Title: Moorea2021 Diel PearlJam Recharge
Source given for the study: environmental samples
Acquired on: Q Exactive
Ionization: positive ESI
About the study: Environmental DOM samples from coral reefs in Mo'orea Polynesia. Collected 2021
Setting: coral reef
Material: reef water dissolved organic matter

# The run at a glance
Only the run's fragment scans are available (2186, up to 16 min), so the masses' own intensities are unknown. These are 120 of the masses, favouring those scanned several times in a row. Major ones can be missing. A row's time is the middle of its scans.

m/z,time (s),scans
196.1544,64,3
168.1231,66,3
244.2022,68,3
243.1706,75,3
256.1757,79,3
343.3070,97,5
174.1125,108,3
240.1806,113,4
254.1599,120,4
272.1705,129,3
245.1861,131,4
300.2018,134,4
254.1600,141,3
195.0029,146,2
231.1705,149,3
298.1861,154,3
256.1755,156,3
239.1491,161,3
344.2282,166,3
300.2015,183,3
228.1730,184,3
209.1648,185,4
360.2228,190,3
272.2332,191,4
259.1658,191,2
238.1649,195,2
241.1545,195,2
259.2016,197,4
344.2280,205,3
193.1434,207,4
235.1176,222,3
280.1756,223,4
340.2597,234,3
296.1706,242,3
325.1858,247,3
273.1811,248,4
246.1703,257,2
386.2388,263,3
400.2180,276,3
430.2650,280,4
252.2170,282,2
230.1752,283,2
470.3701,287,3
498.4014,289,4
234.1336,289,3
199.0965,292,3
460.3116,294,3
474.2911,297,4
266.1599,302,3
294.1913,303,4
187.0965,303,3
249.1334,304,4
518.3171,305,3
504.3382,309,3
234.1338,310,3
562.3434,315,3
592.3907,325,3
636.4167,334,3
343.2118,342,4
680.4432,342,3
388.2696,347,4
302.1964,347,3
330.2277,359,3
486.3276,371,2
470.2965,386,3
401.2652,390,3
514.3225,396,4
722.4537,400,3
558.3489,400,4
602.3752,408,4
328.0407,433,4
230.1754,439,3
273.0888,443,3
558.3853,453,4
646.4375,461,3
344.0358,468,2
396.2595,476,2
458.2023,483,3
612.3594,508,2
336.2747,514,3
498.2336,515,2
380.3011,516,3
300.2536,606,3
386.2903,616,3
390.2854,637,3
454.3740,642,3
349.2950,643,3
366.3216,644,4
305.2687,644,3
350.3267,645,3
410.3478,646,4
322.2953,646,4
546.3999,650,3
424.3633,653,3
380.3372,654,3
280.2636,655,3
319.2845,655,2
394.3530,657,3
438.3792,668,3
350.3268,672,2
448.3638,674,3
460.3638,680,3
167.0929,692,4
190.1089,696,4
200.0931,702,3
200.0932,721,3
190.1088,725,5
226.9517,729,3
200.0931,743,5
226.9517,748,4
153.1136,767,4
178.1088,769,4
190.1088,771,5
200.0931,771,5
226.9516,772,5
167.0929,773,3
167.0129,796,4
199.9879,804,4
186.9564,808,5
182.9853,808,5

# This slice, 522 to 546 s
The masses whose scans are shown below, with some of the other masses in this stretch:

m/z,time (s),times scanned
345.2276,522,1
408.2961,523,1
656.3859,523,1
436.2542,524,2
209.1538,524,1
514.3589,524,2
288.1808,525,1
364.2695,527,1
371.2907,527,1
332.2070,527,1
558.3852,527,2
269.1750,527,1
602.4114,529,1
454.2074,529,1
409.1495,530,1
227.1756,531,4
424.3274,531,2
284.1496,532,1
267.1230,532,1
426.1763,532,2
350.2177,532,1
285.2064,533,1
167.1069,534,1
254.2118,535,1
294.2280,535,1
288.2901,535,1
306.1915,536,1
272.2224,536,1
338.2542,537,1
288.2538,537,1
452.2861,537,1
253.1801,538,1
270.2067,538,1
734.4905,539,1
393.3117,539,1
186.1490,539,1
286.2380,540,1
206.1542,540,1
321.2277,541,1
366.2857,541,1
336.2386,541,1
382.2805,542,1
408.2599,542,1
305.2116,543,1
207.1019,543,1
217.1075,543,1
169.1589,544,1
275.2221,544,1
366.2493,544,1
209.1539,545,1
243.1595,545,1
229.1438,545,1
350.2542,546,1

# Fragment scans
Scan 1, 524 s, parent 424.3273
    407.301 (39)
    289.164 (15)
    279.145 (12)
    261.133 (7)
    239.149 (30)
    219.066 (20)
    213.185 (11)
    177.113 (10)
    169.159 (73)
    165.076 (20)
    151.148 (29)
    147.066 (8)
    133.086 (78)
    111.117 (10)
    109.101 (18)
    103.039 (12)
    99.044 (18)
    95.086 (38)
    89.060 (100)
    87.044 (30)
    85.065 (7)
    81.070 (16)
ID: Ion C21H46NO7+, likely [M+NH4]+ of C21H42O7; structure open.
Assigned peaks:
81.070: C6H9+
85.065: C5H9O+
87.044: C4H7O2+
89.060: C4H9O2+
95.086: C7H11+
99.044: C5H7O2+
103.039: C4H7O3+
109.101: C8H13+
111.117: C8H15+
133.086: C6H13O3+
147.066: C6H11O4+
151.148: C11H19+
165.076: C6H13O5+
169.159: C11H21O+
177.113: C8H17O4+
213.185: C13H25O2+
239.149: C10H23O6+ loss of C11H23NO
407.301: C21H43O7+ loss of NH3

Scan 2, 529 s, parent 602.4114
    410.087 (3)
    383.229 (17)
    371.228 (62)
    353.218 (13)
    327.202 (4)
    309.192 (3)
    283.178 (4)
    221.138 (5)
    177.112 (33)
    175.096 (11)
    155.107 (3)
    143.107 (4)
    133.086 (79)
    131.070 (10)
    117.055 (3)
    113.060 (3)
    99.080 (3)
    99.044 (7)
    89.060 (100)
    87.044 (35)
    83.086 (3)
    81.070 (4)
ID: Ion formula probably C28H60NO12+.
Assigned peaks:
87.044: C4H7O2+
89.060: C4H9O2+
99.044: C5H7O2+
131.070: C6H11O3+
133.086: C6H13O3+
143.107: C8H15O2+
175.096: C8H15O4+
177.112: C8H17O4+
221.138: C10H21O5+
353.218: C16H33O8+
371.228: C16H35O9+
383.229: C17H35O9+

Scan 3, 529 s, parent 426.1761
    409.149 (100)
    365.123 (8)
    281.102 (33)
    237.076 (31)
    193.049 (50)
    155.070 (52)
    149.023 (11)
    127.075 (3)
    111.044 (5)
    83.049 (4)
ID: Ion C20H28NO9+, likely [M+NH4]+ of C20H24O9; structure open.
Assigned peaks:
83.049: C5H7O+
111.044: C6H7O2+
149.023: C8H5O3+
155.070: C8H11O3+
193.049: C10H9O4+
237.076: C12H13O5+ loss of C8H15NO4
281.102: C14H17O6+ loss of C6H11NO3
365.123: C18H21O8+ loss of C2H7NO
409.149: C20H25O9+ loss of NH3
Chance of each structure for C20H24O9 [M+NH4]+:
O=C1CCCCC(=O)OCCOC(=O)c2cccc(c2)C(=O)OCCOCCO1: 10%
O=C1CCCCC(=O)OCCOC(=O)c2ccccc2C(=O)OCCOCCO1: 5%
other: 85%

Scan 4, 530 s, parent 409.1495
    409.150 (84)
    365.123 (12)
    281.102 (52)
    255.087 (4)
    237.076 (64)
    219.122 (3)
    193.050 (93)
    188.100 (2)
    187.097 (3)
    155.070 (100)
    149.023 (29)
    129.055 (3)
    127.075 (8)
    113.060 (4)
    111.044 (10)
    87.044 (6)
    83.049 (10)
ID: Comes out with scan 3, and the two masses fit one molecule, C20H24O9, as [M+NH4]+ there and [M+H]+ here. [M+H]+ of C20H24O9; a weak lead is O=C1CCCCC(=O)OCCOC(=O)c2ccccc2C(=O)OCCOCCO1 or something close to it.
Assigned peaks:
83.049: C5H7O+
87.044: C4H7O2+
111.044: C6H7O2+
113.060: C6H9O2+
127.075: C7H11O2+
149.023: C8H5O3+
155.070: C8H11O3+
193.050: C10H9O4+
237.076: C12H13O5+ loss of C8H12O4
281.102: C14H17O6+ loss of C6H8O3
365.123: C18H21O8+ loss of C2H4O
409.150: C20H25O9+ precursor
Chance of each structure for C20H24O9 [M+H]+:
O=C1CCCCC(=O)OCCOC(=O)c2ccccc2C(=O)OCCOCCO1: 13%
O=C1CCCCC(=O)OCCOC(=O)c2cccc(c2)C(=O)OCCOCCO1: 11%
other: 76%

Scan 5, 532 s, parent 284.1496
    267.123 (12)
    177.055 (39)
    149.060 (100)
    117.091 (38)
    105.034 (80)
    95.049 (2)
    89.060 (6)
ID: Tentatively 2-(2-ethoxyethoxy)ethyl 2-oxo-2-phenylacetate, CCOCCOCCOC(=O)C(=O)c1ccccc1 (C14H18O5, [M+NH4]+).
Assigned peaks:
89.060: C4H9O2+ loss of C10H13NO3
105.034: C7H5O+ loss of C7H17NO4
117.091: C6H13O2+ loss of C8H9NO3
149.060: C9H9O2+ loss of C5H13NO3
267.123: C14H19O5+ loss of NH3
Chance of each structure for C14H18O5 [M+NH4]+:
2-(2-ethoxyethoxy)ethyl 2-oxo-2-phenylacetate, CCOCCOCCOC(=O)C(=O)c1ccccc1: 57%
other: 43%

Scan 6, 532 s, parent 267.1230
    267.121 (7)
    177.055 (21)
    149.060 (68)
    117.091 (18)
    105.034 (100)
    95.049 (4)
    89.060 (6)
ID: Comes out with scan 5, and together they fit one molecule, C14H18O5, as [M+NH4]+ there and [M+H]+ here. The ion is then C14H19O5+.
Assigned peaks:
89.060: C4H9O2+ loss of C10H10O3
95.049: C6H7O+ loss of C8H12O4
105.034: C7H5O+ loss of C7H14O4
117.091: C6H13O2+ loss of C8H6O3
149.060: C9H9O2+ loss of C5H10O3
177.055: C10H9O3+ loss of C4H10O2
267.121: C14H19O5+ precursor

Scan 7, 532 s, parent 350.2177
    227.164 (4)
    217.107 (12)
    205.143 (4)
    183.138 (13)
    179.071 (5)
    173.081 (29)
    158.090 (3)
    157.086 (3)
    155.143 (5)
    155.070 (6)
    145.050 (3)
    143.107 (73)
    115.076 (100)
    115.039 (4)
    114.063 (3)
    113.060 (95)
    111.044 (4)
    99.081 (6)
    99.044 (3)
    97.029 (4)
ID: Ion C16H32NO7+, likely [M+NH4]+ of C16H28O7; structure open.
Assigned peaks:
99.081: C6H11O+
113.060: C6H9O2+
115.076: C6H11O2+
143.107: C8H15O2+
155.070: C8H11O3+
155.143: C10H19O+ loss of C6H13NO6
173.081: C8H13O4+ loss of C8H19NO3
179.071: C10H11O3+
183.138: C11H19O2+ loss of C5H13NO5
217.107: C10H17O5+ loss of C6H15NO2
227.164: C13H23O3+ loss of C3H9NO4
Chance of each structure for C16H28O7 [M+NH4]+:
6-[2-(2-hexanoyloxyethoxy)ethoxy]-6-oxohexanoic acid, CCCCCC(=O)OCCOCCOC(=O)CCCCC(=O)O: 10%
other: 90%

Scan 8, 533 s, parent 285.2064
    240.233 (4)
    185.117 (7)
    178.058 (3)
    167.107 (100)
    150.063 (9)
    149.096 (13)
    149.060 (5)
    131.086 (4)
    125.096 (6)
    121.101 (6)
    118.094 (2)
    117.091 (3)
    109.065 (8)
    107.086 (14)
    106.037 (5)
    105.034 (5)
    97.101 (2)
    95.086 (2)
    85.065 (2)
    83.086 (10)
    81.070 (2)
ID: Ion formula C16H29O4+; adduct and structure open.
Assigned peaks:
83.086: C6H11+
105.034: C7H5O+
107.086: C8H11+ loss of C8H18O4
109.065: C7H9O+ loss of C9H20O3
121.101: C9H13+ loss of C7H16O4
125.096: C8H13O+ loss of C8H16O3
131.086: C10H11+
149.060: C9H9O2+
149.096: C10H13O+
167.107: C10H15O2+ loss of C6H14O2
185.117: C10H17O3+ loss of C6H12O

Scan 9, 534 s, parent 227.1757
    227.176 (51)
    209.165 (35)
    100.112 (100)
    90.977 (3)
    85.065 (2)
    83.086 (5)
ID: Ion formula C12H23N2O2+; adduct and structure open.
Assigned peaks:
83.086: C6H11+ loss of C6H12N2O2
100.112: C6H14N+ loss of C6H9NO2
209.165: C12H21N2O+ loss of H2O
227.176: C12H23N2O2+ precursor

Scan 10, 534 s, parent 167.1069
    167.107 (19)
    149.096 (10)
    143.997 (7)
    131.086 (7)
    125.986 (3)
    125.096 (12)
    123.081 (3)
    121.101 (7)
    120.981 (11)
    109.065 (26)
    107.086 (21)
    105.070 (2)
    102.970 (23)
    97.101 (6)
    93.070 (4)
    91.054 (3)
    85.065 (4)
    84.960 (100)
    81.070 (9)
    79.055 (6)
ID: Ion C10H15O2+, likely [M+H]+ of C10H14O2; structure open. Some main peaks are unassigned, so the spectrum may be mixed.

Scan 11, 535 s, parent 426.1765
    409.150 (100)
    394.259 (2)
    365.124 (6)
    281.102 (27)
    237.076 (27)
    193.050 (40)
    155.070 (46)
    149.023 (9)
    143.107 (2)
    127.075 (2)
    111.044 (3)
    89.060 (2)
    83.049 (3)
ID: Comes out with scan 4, and the two masses fit one molecule, C20H24O9, as [M+H]+ there and [M+NH4]+ here. So this ion is probably C20H28NO9+.
Assigned peaks:
149.023: C8H5O3+
155.070: C8H11O3+
193.050: C10H9O4+
237.076: C12H13O5+ loss of C8H15NO4
281.102: C14H17O6+ loss of C6H11NO3
365.124: C18H21O8+ loss of C2H7NO
409.150: C20H25O9+ loss of NH3
Chance of each structure for C20H24O9 [M+NH4]+:
O=C1CCCCC(=O)OCCOC(=O)c2cccc(c2)C(=O)OCCOCCO1: 10%
O=C1CCCCC(=O)OCCOC(=O)c2ccccc2C(=O)OCCOCCO1: 5%
other: 85%

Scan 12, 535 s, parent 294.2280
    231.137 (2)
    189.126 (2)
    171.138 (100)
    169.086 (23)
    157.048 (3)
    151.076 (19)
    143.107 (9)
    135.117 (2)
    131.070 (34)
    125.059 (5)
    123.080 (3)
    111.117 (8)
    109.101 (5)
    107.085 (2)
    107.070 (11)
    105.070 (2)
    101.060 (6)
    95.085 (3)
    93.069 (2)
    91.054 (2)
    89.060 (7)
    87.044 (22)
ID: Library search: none. Ranked ion formulas (unconfirmed): C14H32NO5+ 0.28. Small ions: 107.070 C4H11O3+, 89.060 C4H9O2+, 87.044 C4H7O2+.

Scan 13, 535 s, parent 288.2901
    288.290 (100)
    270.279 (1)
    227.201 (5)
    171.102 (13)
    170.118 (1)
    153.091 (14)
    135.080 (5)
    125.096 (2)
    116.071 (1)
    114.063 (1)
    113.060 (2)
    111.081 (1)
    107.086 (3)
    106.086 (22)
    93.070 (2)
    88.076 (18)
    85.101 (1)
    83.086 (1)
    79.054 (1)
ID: Ion formula C17H38NO2+; adduct and structure open. Likely class: Fatty Acyls.
Assigned peaks:
85.101: C6H13+
93.070: C7H9+
107.086: C8H11+
125.096: C8H13O+
270.279: C17H36NO+ loss of H2O
288.290: C17H38NO2+ precursor

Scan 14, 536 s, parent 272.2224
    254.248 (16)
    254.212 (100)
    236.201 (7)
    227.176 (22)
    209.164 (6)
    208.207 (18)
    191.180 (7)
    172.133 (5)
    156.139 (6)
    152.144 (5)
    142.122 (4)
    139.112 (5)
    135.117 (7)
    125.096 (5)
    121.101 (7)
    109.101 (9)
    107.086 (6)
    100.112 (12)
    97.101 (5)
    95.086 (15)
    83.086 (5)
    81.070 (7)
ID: [M+H]+ of C15H29NO3; a weak lead is Gly-C13:0, CCCCCCCCCCCCC(=O)NCC(=O)O or something close to it.
Assigned peaks:
81.070: C6H9+ loss of C9H21NO3
83.086: C6H11+ loss of C9H19NO3
95.086: C7H11+ loss of C8H19NO3
97.101: C7H13+ loss of C8H17NO3
100.112: C6H14N+ loss of C9H16O3
107.086: C8H11+
109.101: C8H13+ loss of C7H17NO3
121.101: C9H13+
125.096: C8H13O+ loss of C7H17NO2
135.117: C10H15+
139.112: C9H15O+ loss of C6H15NO2
142.122: C8H16NO+ loss of C7H14O2
152.144: C10H18N+ loss of C5H12O3
156.139: C9H18NO+ loss of C6H12O2
172.133: C9H18NO2+ loss of C6H12O
191.180: C14H23+
208.207: C14H26N+ loss of CH2O2 + H2O
236.201: C15H26NO+ loss of 2 H2O
254.212: C15H28NO2+ loss of H2O

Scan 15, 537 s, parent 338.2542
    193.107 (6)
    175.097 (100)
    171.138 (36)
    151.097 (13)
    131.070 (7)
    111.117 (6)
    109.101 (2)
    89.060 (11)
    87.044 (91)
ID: Ion C16H36NO6+, likely [M+NH4]+ of C16H32O6; structure open.
Assigned peaks:
87.044: C4H7O2+
89.060: C4H9O2+
111.117: C8H15+
131.070: C6H11O3+
151.097: C6H15O4+ loss of C10H21NO2
171.138: C10H19O2+
175.097: C8H15O4+
193.107: C8H17O5+ loss of C8H19NO

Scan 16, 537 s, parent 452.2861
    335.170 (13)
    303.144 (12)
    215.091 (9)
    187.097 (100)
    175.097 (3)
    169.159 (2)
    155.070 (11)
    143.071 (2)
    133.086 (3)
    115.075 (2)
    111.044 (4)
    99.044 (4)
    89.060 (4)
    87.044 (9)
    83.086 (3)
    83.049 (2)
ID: Ion formula probably C21H42NO9+.
Assigned peaks:
87.044: C4H7O2+
89.060: C4H9O2+
111.044: C6H7O2+
155.070: C8H11O3+
187.097: C9H15O4+
215.091: C10H15O5+
335.170: C15H27O8+ loss of C6H15NO

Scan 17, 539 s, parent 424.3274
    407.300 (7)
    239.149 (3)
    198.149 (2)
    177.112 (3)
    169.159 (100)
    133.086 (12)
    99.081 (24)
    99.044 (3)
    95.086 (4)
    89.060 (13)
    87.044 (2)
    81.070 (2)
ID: Ion C21H46NO7+, likely [M+NH4]+ of C21H42O7; structure open.
Assigned peaks:
89.060: C4H9O2+
95.086: C7H11+
99.081: C6H11O+
133.086: C6H13O3+
169.159: C11H21O+
407.300: C21H43O7+ loss of NH3

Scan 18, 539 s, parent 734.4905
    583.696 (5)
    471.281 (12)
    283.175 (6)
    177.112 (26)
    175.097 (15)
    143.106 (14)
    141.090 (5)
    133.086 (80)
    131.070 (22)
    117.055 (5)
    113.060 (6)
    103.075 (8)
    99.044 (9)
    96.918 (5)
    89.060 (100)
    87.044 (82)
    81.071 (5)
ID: Ion formula probably C34H72NO15+. This spectrum alone may not be enough to confirm it.
Assigned peaks:
81.071: C6H9+
87.044: C4H7O2+
89.060: C4H9O2+
99.044: C5H7O2+
103.075: C5H11O2+
113.060: C6H9O2+
117.055: C5H9O3+
131.070: C6H11O3+
133.086: C6H13O3+
141.090: C8H13O2+
143.106: C8H15O2+
175.097: C8H15O4+
177.112: C8H17O4+
283.175: C12H27O7+
471.281: C21H43O11+
Chance of each structure for C34H68O15 [M+NH4]+:
CCCCCCCCOCCOCCOCCOCCOCCOCCOCCOCCOCCOCCOCCOCCOCC(=O)O: 33%
other: 67%

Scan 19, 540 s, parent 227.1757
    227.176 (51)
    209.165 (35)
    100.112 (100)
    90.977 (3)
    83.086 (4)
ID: Ion formula C12H23N2O2+; adduct and structure open.
Assigned peaks:
100.112: C6H14N+ loss of C6H9NO2
209.165: C12H21N2O+ loss of H2O
227.176: C12H23N2O2+ precursor

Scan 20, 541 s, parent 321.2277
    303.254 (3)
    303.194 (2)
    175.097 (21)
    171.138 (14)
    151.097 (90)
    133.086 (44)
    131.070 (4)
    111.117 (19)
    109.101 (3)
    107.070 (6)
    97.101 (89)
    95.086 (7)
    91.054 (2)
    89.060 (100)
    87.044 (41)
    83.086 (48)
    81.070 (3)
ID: Elutes with scan 15, and the two masses fit one molecule, C16H32O6, as [M+NH4]+ there and [M+H]+ here. The ion is then C16H33O6+.
Assigned peaks:
83.086: C6H11+
87.044: C4H7O2+
89.060: C4H9O2+
95.086: C7H11+
97.101: C7H13+
107.070: C4H11O3+
111.117: C8H15+
133.086: C6H13O3+ loss of C10H20O3
151.097: C6H15O4+ loss of C10H18O2
171.138: C10H19O2+ loss of C6H14O4
175.097: C8H15O4+ loss of C8H18O2

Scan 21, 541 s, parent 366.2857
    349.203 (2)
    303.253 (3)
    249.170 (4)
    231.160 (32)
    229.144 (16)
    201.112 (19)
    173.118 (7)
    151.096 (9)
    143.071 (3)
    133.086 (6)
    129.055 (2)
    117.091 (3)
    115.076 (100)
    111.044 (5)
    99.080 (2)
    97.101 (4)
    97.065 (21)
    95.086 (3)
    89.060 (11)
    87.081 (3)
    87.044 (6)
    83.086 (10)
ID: Ion C18H40NO6+, likely [M+NH4]+ of C18H36O6; structure open.
Assigned peaks:
83.086: C6H11+
87.044: C4H7O2+
89.060: C4H9O2+
97.065: C6H9O+
111.044: C6H7O2+
115.076: C6H11O2+
133.086: C6H13O3+
151.096: C6H15O4+
173.118: C9H17O3+
201.112: C10H17O4+
249.170: C12H25O5+ loss of C6H15NO

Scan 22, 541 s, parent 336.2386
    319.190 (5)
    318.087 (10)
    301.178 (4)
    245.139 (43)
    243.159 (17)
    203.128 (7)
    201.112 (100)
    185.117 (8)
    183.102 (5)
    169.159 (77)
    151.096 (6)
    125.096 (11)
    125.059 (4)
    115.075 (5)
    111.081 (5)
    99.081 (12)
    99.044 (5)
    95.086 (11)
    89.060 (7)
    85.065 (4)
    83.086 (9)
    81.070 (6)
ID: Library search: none. Ranked ion formulas (unconfirmed): C16H34NO6+ 0.12. Small ions: 169.159 C11H21O+, 125.096 C8H13O+, 99.081 C6H11O+, 95.086 C7H11+, 89.060 C4H9O2+, 83.086 C6H11+, 81.070 C6H9+.

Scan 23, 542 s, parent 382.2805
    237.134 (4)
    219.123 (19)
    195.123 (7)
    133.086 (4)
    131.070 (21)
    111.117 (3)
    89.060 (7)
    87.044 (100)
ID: Ion C18H40NO7+, likely [M+NH4]+ of C18H36O7; structure open.
Assigned peaks:
87.044: C4H7O2+
89.060: C4H9O2+
131.070: C6H11O3+
195.123: C8H19O5+ loss of C10H21NO2

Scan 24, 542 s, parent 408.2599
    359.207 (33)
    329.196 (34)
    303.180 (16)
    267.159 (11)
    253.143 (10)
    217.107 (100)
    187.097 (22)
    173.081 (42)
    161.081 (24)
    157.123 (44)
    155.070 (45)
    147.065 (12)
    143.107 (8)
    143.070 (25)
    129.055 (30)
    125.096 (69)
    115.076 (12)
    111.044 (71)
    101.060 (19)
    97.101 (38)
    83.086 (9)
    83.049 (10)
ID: Ion C19H38NO8+, likely [M+NH4]+ of C19H34O8; structure open. Likely class: Fatty Acyls.
Assigned peaks:
83.049: C5H7O+
83.086: C6H11+
97.101: C7H13+
101.060: C5H9O2+
111.044: C6H7O2+
115.076: C6H11O2+
125.096: C8H13O+
129.055: C6H9O3+
143.070: C7H11O3+
143.107: C8H15O2+
147.065: C6H11O4+
155.070: C8H11O3+
157.123: C9H17O2+
161.081: C7H13O4+
173.081: C8H13O4+
187.097: C9H15O4+
217.107: C10H17O5+ loss of C9H21NO3
303.180: C15H27O6+ loss of C4H11NO2
329.196: C17H29O6+
359.207: C18H31O7+

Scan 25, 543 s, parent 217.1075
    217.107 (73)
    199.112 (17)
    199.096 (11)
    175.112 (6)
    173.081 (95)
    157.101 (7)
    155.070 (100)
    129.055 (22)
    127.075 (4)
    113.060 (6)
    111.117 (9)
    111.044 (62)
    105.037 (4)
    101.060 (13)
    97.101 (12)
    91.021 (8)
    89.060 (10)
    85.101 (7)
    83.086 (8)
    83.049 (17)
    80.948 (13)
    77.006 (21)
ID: [M+H]+ of C10H16O5; a weak lead is Lactone G (AA-DEG), O=C1CCCCC(=O)OCCOCCO1 or something close to it.
Assigned peaks:
83.049: C5H7O+ loss of C5H10O4
83.086: C6H11+ loss of C4H6O5
85.101: C6H13+ loss of C4H4O5
89.060: C4H9O2+ loss of C6H8O3
97.101: C7H13+ loss of C3H4O5
101.060: C5H9O2+ loss of C5H8O3
111.044: C6H7O2+ loss of C4H10O3
111.117: C8H15+ loss of C2H2O5
113.060: C6H9O2+ loss of C4H8O3
127.075: C7H11O2+ loss of C3H6O3
129.055: C6H9O3+ loss of C4H8O2
155.070: C8H11O3+ loss of C2H6O2
173.081: C8H13O4+ loss of C2H4O
199.096: C10H15O4+ loss of H2O
217.107: C10H17O5+ precursor
Chance of each structure for C10H16O5 [M+H]+:
Lactone G (AA-DEG), O=C1CCCCC(=O)OCCOCCO1: 41%
other: 59%

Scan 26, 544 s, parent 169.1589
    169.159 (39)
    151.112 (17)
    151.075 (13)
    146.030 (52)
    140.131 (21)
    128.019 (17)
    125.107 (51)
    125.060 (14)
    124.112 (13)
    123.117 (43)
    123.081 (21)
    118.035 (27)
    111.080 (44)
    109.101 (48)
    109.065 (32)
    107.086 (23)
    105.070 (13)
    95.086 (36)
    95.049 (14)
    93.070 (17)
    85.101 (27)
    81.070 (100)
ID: Ion C11H21O+, likely [M+H]+ of C11H20O; structure open.

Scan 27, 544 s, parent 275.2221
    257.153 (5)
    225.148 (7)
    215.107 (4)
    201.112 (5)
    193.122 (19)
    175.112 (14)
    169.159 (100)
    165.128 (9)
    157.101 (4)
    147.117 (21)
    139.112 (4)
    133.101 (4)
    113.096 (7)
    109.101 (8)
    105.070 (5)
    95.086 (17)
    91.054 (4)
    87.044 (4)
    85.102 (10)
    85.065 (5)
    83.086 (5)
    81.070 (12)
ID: Ion formula probably C15H31O4+.
Assigned peaks:
81.070: C6H9+
83.086: C6H11+ loss of C9H20O4
85.065: C5H9O+ loss of C10H22O3
85.102: C6H13+ loss of C9H18O4
91.054: C7H7+
95.086: C7H11+
105.070: C8H9+
109.101: C8H13+
113.096: C7H13O+ loss of C8H18O3
133.101: C10H13+
139.112: C9H15O+
147.117: C11H15+
169.159: C11H21O+ loss of C4H10O3

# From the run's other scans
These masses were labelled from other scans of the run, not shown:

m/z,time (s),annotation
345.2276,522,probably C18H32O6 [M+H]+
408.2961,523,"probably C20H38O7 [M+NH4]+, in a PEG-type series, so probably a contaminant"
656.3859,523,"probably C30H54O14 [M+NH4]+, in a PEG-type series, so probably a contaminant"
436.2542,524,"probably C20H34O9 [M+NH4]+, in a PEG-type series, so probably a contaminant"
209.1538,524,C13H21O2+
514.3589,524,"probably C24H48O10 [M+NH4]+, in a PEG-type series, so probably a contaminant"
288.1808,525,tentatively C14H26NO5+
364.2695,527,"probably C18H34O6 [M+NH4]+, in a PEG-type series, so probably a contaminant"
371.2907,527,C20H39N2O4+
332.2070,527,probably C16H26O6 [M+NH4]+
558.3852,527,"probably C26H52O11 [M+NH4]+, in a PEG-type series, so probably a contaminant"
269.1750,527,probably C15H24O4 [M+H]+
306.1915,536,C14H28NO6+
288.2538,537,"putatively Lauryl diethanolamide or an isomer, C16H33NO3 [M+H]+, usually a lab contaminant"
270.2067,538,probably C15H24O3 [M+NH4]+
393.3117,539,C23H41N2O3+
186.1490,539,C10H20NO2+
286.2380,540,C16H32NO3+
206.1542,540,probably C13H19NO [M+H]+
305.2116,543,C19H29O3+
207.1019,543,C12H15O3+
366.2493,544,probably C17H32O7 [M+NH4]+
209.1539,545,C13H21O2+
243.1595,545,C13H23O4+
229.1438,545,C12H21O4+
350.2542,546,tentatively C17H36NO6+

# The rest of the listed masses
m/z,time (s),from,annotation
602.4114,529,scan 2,"tentatively C28H60NO12+, in a PEG-type series, so probably a contaminant"
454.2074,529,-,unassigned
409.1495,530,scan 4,"tentatively O=C1CCCCC(=O)OCCOC(=O)c2ccccc2C(=O)OCCOCCO1 or an isomer, C20H24O9 [M+H]+, usually a lab contaminant"
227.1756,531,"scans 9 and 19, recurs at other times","C12H23N2O2+ (perhaps background, or a peak's tail)"
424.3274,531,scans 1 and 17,probably C21H42O7 [M+NH4]+
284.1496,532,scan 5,"tentatively 2-(2-ethoxyethoxy)ethyl 2-oxo-2-phenylacetate, C14H18O5 [M+NH4]+"
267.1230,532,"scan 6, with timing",probably [M+H]+ of the molecule that gives 284.1496 (C14H18O5)
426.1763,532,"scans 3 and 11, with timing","probably [M+NH4]+ of the molecule that gives 409.1495 (tentatively O=C1CCCCC(=O)OCCOC(=O)c2ccccc2C(=O)OCCOCCO1 or an isomer), usually a lab contaminant"
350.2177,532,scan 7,probably C16H28O7 [M+NH4]+
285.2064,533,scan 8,C16H29O4+
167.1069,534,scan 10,probably C10H14O2 [M+H]+ (the spectrum may be mixed)
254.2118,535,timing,probably [M+H-H2O]+ of the molecule that gives 272.2224 (tentatively Gly-C13:0 or an isomer)
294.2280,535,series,"probably an ethoxylated polymer, in a series 44.026 Da apart in neutral mass"
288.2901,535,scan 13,C17H38NO2+
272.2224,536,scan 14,"tentatively Gly-C13:0 or an isomer, C15H29NO3 [M+H]+"
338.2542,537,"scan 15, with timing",probably [M+NH4]+ of the molecule that gives 321.2277 (C16H32O6)
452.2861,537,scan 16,tentatively C21H42NO9+
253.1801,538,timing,probably [M+H]+ of the molecule that gives 270.2067 (C15H24O3)
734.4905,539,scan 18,tentatively C34H72NO15+
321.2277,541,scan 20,probably C16H32O6 [M+H]+
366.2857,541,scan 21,probably C18H36O6 [M+NH4]+
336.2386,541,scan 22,unassigned
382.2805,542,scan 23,"probably C18H36O7 [M+NH4]+, in a PEG-type series, so probably a contaminant"
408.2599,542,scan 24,probably C19H34O8 [M+NH4]+
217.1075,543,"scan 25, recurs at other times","tentatively Lactone G (AA-DEG) or an isomer, C10H16O5 [M+H]+, usually a lab contaminant (perhaps background, or a peak's tail)"
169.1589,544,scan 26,probably C11H20O [M+H]+
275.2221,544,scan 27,tentatively C15H31O4+

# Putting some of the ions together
- At 530 s, 2 masses probably come from one molecule, tentatively O=C1CCCCC(=O)OCCOC(=O)c2ccccc2C(=O)OCCOCCO1 or an isomer (C20H24O9), usually a lab contaminant: 409.1495 [M+H]+ and 426.1763 [M+NH4]+.
- At 532 s, 2 masses probably come from one molecule, tentatively 2-(2-ethoxyethoxy)ethyl 2-oxo-2-phenylacetate (C14H18O5): 284.1496 [M+NH4]+ and 267.1230 [M+H]+.
- At 536 s, 2 masses probably come from one molecule, tentatively Gly-C13:0 or an isomer (C15H29NO3): 272.2224 [M+H]+ and 254.2118 [M+H-H2O]+.
- At 538 s, 2 masses probably come from one molecule, C15H24O3: 270.2067 [M+NH4]+ and 253.1801 [M+H]+.
- At 541 s, 2 masses probably come from one molecule, C16H32O6: 321.2277 [M+H]+ and 338.2542 [M+NH4]+.